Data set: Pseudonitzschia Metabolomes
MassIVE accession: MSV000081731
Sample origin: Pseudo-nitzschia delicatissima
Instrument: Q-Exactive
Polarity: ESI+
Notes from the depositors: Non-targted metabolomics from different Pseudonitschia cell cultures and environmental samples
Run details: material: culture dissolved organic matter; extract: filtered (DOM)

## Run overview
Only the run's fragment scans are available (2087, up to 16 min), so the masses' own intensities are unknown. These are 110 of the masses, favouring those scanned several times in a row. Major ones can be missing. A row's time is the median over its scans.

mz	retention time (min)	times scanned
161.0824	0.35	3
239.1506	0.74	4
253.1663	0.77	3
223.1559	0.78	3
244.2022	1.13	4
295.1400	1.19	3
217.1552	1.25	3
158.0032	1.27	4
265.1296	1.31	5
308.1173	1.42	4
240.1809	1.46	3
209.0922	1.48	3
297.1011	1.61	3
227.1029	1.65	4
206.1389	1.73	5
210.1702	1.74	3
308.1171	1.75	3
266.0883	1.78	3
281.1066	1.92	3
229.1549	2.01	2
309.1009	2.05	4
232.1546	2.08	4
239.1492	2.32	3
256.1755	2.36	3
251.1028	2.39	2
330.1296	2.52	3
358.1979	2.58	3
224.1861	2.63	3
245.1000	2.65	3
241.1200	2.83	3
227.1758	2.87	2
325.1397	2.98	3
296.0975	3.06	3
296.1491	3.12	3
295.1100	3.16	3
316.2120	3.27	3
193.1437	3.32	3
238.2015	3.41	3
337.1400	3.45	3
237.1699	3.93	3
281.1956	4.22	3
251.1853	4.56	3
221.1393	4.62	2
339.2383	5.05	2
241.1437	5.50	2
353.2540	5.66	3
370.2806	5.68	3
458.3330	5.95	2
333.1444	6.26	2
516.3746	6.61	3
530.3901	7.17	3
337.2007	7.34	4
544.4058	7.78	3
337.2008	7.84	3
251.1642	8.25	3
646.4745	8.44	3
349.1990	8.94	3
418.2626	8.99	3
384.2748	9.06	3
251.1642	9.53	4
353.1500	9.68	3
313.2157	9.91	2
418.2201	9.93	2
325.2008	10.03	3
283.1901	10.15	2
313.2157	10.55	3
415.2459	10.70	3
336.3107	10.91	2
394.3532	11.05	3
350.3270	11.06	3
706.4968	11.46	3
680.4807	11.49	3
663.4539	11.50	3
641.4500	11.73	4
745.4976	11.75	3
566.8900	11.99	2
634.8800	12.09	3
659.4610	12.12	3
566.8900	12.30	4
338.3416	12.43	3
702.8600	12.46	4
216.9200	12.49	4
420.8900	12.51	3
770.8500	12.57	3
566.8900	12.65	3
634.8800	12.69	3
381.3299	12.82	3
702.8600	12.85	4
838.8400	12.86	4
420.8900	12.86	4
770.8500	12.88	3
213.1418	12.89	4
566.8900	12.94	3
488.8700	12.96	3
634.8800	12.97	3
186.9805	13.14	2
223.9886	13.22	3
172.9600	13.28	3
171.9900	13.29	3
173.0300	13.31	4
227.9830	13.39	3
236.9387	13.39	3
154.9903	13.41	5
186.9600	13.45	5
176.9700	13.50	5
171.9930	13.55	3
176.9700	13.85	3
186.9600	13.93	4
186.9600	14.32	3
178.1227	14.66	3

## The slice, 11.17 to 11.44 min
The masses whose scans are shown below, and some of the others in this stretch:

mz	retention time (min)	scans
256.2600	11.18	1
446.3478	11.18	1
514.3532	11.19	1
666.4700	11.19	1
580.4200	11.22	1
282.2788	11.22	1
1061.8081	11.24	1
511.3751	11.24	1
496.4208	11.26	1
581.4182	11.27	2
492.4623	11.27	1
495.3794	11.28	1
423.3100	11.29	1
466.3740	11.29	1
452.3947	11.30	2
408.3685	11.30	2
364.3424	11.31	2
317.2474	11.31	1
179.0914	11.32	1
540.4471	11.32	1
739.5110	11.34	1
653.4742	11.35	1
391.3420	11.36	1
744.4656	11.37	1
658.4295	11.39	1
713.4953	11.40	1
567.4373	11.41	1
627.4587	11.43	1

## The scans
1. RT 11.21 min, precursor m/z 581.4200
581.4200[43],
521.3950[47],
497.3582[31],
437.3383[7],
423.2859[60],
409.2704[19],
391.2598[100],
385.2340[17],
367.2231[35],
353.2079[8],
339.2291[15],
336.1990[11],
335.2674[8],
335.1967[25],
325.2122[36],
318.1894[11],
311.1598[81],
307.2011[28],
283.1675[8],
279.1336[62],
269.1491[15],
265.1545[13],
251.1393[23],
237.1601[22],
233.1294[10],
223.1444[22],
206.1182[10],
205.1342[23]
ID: Tentative composition C32H62NaO5S+. Another ion of the same compound would help confirm this.

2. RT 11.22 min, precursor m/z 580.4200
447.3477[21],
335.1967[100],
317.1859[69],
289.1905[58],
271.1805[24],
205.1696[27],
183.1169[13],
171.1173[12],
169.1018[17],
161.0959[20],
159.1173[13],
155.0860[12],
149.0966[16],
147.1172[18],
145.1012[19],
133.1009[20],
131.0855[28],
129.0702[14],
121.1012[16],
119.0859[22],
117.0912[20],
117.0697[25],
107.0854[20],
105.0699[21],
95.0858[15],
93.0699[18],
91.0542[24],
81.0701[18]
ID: Fragments with one fitting formula: 171.1173 C13H15+, 169.1018 C13H13+, 159.1173 C12H15+, 155.0860 C12H11+, 149.0966 C10H13O+, 147.1172 C11H15+, 145.1012 C11H13+, 133.1009 C10H13+, 131.0855 C10H11+, 129.0702 C10H9+, 121.1012 C9H13+, 119.0859 C9H11+, 117.0912 C6H13O2+, 117.0697 C9H9+, 107.0854 C8H11+, 105.0699 C8H9+, 95.0858 C7H11+, 93.0699 C7H9+, 91.0542 C7H7+, 81.0701 C6H9+. Possible markers: 91.0542 (benzyl or tropylium). No formula scored well. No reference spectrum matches.

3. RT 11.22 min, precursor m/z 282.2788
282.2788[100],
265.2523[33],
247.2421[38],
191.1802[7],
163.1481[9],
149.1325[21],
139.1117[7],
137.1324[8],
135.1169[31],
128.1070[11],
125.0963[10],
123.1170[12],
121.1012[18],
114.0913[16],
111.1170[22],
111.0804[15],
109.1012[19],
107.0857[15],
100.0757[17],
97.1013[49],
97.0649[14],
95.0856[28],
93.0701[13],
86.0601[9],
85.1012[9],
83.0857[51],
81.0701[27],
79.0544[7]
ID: A weak lead: FA 18:1 amide, C18H35NO, [M+H]+. Confidence 0.52.
Assigned peaks: 79.0544 C6H7+; 81.0701 C6H9+; 83.0857 C6H11+; 85.1012 C6H13+; 86.0601 C4H8NO+; 93.0701 C7H9+; 95.0856 C7H11+; 97.0649 C6H9O+; 97.1013 C7H13+; 100.0757 C5H10NO+; 107.0857 C8H11+; 109.1012 C8H13+; 111.0804 C7H11O+; 111.1170 C8H15+; 114.0913 C6H12NO+; 121.1012 C9H13+; 123.1170 C9H15+; 125.0963 C8H13O+; 128.1070 C7H14NO+; 135.1169 C10H15+; 137.1324 C10H17+; 139.1117 C9H15O+; 149.1325 C11H17+; 247.2421 C18H31+ (loss of H2O + NH3); 265.2523 C18H33O+ (loss of NH3); 282.2788 C18H36NO+ (precursor)

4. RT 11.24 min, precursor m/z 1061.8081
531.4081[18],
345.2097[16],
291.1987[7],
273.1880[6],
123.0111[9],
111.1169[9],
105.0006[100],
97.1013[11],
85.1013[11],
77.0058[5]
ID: Tentative composition C60H117O10S2+. Confidence 0.58.
Assigned peaks: 77.0058 C2H5OS+; 85.1013 C6H13+; 97.1013 C7H13+; 105.0006 C3H5O2S+; 111.1169 C8H15+; 123.0111 C3H7O3S+; 273.1880 C15H29O2S+; 291.1987 C15H31O3S+; 345.2097 C18H33O4S+

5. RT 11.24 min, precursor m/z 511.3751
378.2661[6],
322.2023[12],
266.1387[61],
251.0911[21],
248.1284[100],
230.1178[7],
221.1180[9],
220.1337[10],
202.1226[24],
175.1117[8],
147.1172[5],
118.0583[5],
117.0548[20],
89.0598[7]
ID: Formula candidates: C28H51N2O6+ 0.55. If C28H51N2O6+: assigned product ions: 322.2023 C18H28NO4+, 266.1387 C14H20NO4+, 251.0911 C13H15O5+, 248.1284 C14H18NO3+, 230.1178 C14H16NO2+, 221.1180 C13H17O3+, 220.1337 C13H18NO2+, 202.1226 C13H16NO+, 175.1117 C12H15O+, 147.1172 C11H15+, 117.0548 C5H9O3+. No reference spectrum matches.

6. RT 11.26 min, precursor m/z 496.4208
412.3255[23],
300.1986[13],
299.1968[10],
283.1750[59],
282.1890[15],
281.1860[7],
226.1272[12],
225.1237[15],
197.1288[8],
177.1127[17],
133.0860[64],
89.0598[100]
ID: [M+NH4]+ of C26H54O7; a weak lead is 3,6,9,12,15,18-Hexaoxadotriacontan-1-ol, CCCCCCCCCCCCCCOCCOCCOCCOCCOCCOCCO or something close to it. Confidence 0.52. Likely class: Organooxygen compounds. A better scan would help confirm this.
Assigned peaks: 283.1750 C12H27O7+
Structure candidates for C26H54O7 [M+NH4]+, most likely first: 3,6,9,12,15,18-Hexaoxadotriacontan-1-ol, CCCCCCCCCCCCCCOCCOCCOCCOCCOCCOCCO (0.26); CCCCCCCCCCCCOCCOCCOCCOCCOCC(C)OCC(C)O (in silico) (0.04); none of these (0.70)

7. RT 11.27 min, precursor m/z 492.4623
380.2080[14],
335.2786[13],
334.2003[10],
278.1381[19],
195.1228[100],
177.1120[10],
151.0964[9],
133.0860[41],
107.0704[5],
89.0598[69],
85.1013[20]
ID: Tentative composition C28H62NO5+. Confidence 0.68. Likely class: Organooxygen compounds.
Assigned peaks: 85.1013 C6H13+; 107.0704 C4H11O3+; 151.0964 C6H15O4+; 195.1228 C8H19O5+; 335.2786 C18H39O5+
Structure candidates for C28H58O5 [M+NH4]+, most likely first: 1-[2-[2-[2-(2-decoxyethoxy)ethoxy]ethoxy]ethoxy]decane, CCCCCCCCCCOCCOCCOCCOCCOCCCCCCCCCC (0.27); none of these (0.73)

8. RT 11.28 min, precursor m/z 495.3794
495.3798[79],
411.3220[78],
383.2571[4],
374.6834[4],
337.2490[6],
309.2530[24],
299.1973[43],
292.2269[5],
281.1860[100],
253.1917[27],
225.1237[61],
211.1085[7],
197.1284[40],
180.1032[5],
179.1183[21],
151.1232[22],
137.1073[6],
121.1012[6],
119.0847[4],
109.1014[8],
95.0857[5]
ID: The ion is C28H51N2O5+. Confidence 0.95. Likely class: Carboxylic acids and derivatives.
Assigned peaks: 95.0857 C7H11+; 109.1014 C8H13+; 119.0847 C9H11+; 121.1012 C9H13+; 137.1073 C8H13N2+; 151.1232 C9H15N2+; 179.1183 C10H15N2O+; 197.1284 C10H17N2O2+; 211.1085 C10H15N2O3+; 225.1237 C11H17N2O3+; 253.1917 C14H25N2O2+; 281.1860 C15H25N2O3+; 292.2269 C18H30NO2+; 299.1973 C15H27N2O4+; 309.2530 C18H33N2O2+; 337.2490 C19H33N2O3+; 411.3220 C23H43N2O4+ (loss of C5H8O); 495.3798 C28H51N2O5+ (precursor)

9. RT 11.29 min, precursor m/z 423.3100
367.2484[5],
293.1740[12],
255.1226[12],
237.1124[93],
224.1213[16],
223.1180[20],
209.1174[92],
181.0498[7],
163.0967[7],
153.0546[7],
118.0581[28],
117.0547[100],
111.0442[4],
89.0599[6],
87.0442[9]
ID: Fragments with one fitting formula: 153.0546 C8H9O3+, 117.0547 C5H9O3+, 89.0599 C4H9O2+, 87.0442 C4H7O2+. Formula candidates: C25H43O5+ 0.48. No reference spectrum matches.

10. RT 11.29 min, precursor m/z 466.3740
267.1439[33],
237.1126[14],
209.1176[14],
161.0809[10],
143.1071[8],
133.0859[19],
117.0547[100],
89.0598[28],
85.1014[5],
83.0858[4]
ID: [M+NH4]+ of C24H48O7; a weak lead is CCCCCCCCCCCCCOCCOCCOCCOCCOCC(=O)OC or something close to it. Confidence 0.59. Likely class: Carboxylic acids and derivatives.
Assigned peaks: 83.0858 C6H11+; 85.1014 C6H13+; 117.0547 C5H9O3+; 143.1071 C8H15O2+; 161.0809 C7H13O4+; 209.1176 C12H17O3+; 267.1439 C11H23O7+

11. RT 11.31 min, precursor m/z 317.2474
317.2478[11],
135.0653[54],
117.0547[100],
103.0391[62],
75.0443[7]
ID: The ion is C21H33O2+. A better scan would help confirm this. Much of the strong signal is not assigned to this ion.

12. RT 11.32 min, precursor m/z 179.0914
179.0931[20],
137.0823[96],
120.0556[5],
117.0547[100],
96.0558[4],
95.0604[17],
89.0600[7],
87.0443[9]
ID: C7H15O5+; most likely C7H14O5 as [M+H]+. No structure assigned.

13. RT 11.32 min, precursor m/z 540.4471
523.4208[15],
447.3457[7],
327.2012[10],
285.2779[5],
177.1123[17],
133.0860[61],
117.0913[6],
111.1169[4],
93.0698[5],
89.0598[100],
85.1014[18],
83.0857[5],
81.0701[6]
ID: [M+NH4]+ of C28H58O8; a weak lead is CCCCCCCCCCCCCCOCCOCCOCCOCCOCCOCCOCCO or something close to it. Confidence 0.51. Likely class: Organooxygen compounds.
Assigned peaks: 81.0701 C6H9+; 83.0857 C6H11+; 85.1014 C6H13+; 93.0698 C7H9+; 111.1169 C8H15+; 117.0913 C6H13O2+; 285.2779 C18H37O2+; 327.2012 C14H31O8+; 523.4208 C28H59O8+ (loss of NH3)

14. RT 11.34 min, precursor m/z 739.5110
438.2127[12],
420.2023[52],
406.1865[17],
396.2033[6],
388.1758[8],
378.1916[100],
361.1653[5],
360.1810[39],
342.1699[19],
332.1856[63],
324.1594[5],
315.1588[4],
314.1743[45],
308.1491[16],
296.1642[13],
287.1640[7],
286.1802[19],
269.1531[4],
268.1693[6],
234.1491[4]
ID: Formula candidates: C40H71N2O10+ 0.37. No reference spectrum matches.

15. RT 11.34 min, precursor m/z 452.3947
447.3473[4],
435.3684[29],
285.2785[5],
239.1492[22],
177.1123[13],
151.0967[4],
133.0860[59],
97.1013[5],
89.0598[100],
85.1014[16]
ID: [M+NH4]+ of C24H50O6; a weak lead is CCCCCCCCCCCCCCOCCOCCOCCOCCOCCO or something close to it. Confidence 0.54. Likely class: Organooxygen compounds.
Assigned peaks: 85.1014 C6H13+; 97.1013 C7H13+; 151.0967 C6H15O4+; 239.1492 C10H23O6+; 435.3684 C24H51O6+ (loss of NH3)

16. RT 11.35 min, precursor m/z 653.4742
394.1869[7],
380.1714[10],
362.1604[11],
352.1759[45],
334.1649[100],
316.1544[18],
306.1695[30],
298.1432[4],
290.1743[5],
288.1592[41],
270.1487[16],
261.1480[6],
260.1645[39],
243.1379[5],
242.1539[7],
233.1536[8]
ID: Formula candidates: C36H65N2O8+ 0.53. If C36H65N2O8+: fragments: 352.1759 C18H26NO6+, 334.1649 C18H24NO5+, 316.1544 C18H22NO4+, 306.1695 C17H24NO4+, 298.1432 C18H20NO3+, 290.1743 C17H24NO3+, 288.1592 C17H22NO3+, 270.1487 C17H20NO2+, 261.1480 C16H21O3+, 260.1645 C16H22NO2+, 243.1379 C16H19O2+, 242.1539 C16H20NO+, 233.1536 C15H21O2+. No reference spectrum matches.

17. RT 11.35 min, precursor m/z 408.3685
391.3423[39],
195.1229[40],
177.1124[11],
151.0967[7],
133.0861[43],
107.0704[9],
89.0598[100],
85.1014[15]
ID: [M+NH4]+ of C22H46O5; a weak lead is 2-[2-[2-(2-tetradecoxyethoxy)ethoxy]ethoxy]ethanol, CCCCCCCCCCCCCCOCCOCCOCCOCCO or something close to it. Confidence 0.69. Likely class: Organooxygen compounds.
Assigned peaks: 85.1014 C6H13+; 107.0704 C4H11O3+; 151.0967 C6H15O4+; 195.1229 C8H19O5+; 391.3423 C22H47O5+ (loss of NH3)

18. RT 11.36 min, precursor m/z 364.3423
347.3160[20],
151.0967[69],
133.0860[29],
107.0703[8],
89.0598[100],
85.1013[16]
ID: [M+NH4]+ of C20H42O4; a weak lead is 2-[2-(2-tetradecoxyethoxy)ethoxy]ethanol, CCCCCCCCCCCCCCOCCOCCOCCO or something close to it. Confidence 0.61. Likely class: Organooxygen compounds.
Assigned peaks: 85.1013 C6H13+; 107.0703 C4H11O3+; 151.0967 C6H15O4+; 347.3160 C20H43O4+ (loss of NH3)

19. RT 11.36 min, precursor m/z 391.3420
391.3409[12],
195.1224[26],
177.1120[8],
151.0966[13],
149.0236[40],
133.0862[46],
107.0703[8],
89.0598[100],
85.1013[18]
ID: Appears at about the same time as scan 17, and together they fit one molecule, C22H46O5, as [M+NH4]+ there and [M+H]+ here. Likely 2-[2-[2-(2-tetradecoxyethoxy)ethoxy]ethoxy]ethanol, CCCCCCCCCCCCCCOCCOCCOCCOCCO or a close isomer (C22H46O5, [M+H]+). Confidence 0.71. Likely class: Organooxygen compounds.
Assigned peaks: 85.1013 C6H13+; 107.0703 C4H11O3+; 151.0966 C6H15O4+; 195.1224 C8H19O5+; 391.3409 C22H47O5+ (precursor)

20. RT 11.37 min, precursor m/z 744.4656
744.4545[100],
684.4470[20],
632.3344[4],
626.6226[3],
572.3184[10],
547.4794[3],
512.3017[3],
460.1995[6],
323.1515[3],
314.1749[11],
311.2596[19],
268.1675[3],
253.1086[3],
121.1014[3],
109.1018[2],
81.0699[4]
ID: Losses from the precursor: C2H4O2 to 684.4470. Fragments with one fitting formula: 121.1014 C9H13+, 109.1018 C8H13+, 81.0699 C6H9+. No formula scored well. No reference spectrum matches.

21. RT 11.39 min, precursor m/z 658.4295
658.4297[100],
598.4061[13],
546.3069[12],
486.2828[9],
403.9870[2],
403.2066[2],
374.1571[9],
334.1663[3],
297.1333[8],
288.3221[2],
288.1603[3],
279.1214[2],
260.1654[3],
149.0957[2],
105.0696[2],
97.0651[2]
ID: Tentative composition C36H61NNaO8+. Confidence 0.64.
Assigned peaks: 97.0651 C6H9O+; 105.0696 C8H9+; 149.0957 C10H13O+; 260.1654 C16H22NO2+; 279.1214 C13H20NaO5+; 288.1603 C17H22NO3+; 297.1333 C15H21O6+; 334.1663 C18H24NO5+; 374.1571 C18H25NNaO6+; 486.2828 C26H41NNaO6+; 546.3069 C28H45NNaO8+; 598.4061 C34H57NNaO6+ (loss of C2H4O2); 658.4297 C36H61NNaO8+ (precursor)

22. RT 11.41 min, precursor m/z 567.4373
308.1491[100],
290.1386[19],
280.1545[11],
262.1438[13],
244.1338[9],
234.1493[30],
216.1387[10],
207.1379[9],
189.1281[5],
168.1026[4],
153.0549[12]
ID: Tentative composition C32H59N2O6+. Confidence 0.64.
Assigned peaks: 153.0549 C8H9O3+; 168.1026 C9H14NO2+; 189.1281 C13H17O+; 207.1379 C13H19O2+; 216.1387 C14H18NO+; 234.1493 C14H20NO2+; 244.1338 C15H18NO2+; 262.1438 C15H20NO3+; 280.1545 C15H22NO4+; 290.1386 C16H20NO4+; 308.1491 C16H22NO5+

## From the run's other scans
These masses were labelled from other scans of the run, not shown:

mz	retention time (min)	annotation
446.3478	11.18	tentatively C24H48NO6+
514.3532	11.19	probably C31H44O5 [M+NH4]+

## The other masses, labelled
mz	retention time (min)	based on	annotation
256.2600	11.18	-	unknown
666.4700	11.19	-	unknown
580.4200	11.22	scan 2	unknown
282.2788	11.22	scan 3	tentatively FA 18:1 amide, C18H35NO [M+H]+, usually a lab contaminant
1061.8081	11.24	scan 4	tentatively C60H117O10S2+
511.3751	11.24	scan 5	unknown
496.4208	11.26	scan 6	tentatively 3,6,9,12,15,18-Hexaoxadotriacontan-1-ol or an isomer, C26H54O7 [M+NH4]+, usually a lab contaminant
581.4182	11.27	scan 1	tentatively C32H62NaO5S+
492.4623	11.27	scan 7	tentatively C28H62NO5+
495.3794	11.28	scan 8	C28H51N2O5+
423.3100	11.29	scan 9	unknown
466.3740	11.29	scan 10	tentatively CCCCCCCCCCCCCOCCOCCOCCOCCOCC(=O)OC or an isomer, C24H48O7 [M+NH4]+, usually a lab contaminant
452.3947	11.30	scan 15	tentatively CCCCCCCCCCCCCCOCCOCCOCCOCCOCCO or an isomer, C24H50O6 [M+NH4]+, usually a lab contaminant
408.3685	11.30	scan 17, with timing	probably [M+NH4]+ of the molecule that gives 391.3420 (C22H46O5), usually a lab contaminant
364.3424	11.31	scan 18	tentatively 2-[2-(2-tetradecoxyethoxy)ethoxy]ethanol or an isomer, C20H42O4 [M+NH4]+, usually a lab contaminant
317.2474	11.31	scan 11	probably C21H33O2+ (the spectrum may be mixed)
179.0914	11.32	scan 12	probably C7H14O5 [M+H]+
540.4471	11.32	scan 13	tentatively CCCCCCCCCCCCCCOCCOCCOCCOCCOCCOCCOCCO or an isomer, C28H58O8 [M+NH4]+, usually a lab contaminant
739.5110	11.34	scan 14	unknown
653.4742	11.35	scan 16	unknown
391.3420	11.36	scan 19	likely 2-[2-[2-(2-tetradecoxyethoxy)ethoxy]ethoxy]ethanol or an isomer, C22H46O5 [M+H]+, usually a lab contaminant
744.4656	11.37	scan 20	unknown
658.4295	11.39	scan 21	tentatively C36H61NNaO8+
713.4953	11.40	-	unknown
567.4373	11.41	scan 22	tentatively C32H59N2O6+
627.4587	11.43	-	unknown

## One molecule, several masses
- At 11.36 min, 2 masses probably come from one molecule, likely 2-[2-[2-(2-tetradecoxyethoxy)ethoxy]ethoxy]ethanol or an isomer (C22H46O5), usually a lab contaminant: 391.3420 [M+H]+ and 408.3685 [M+NH4]+.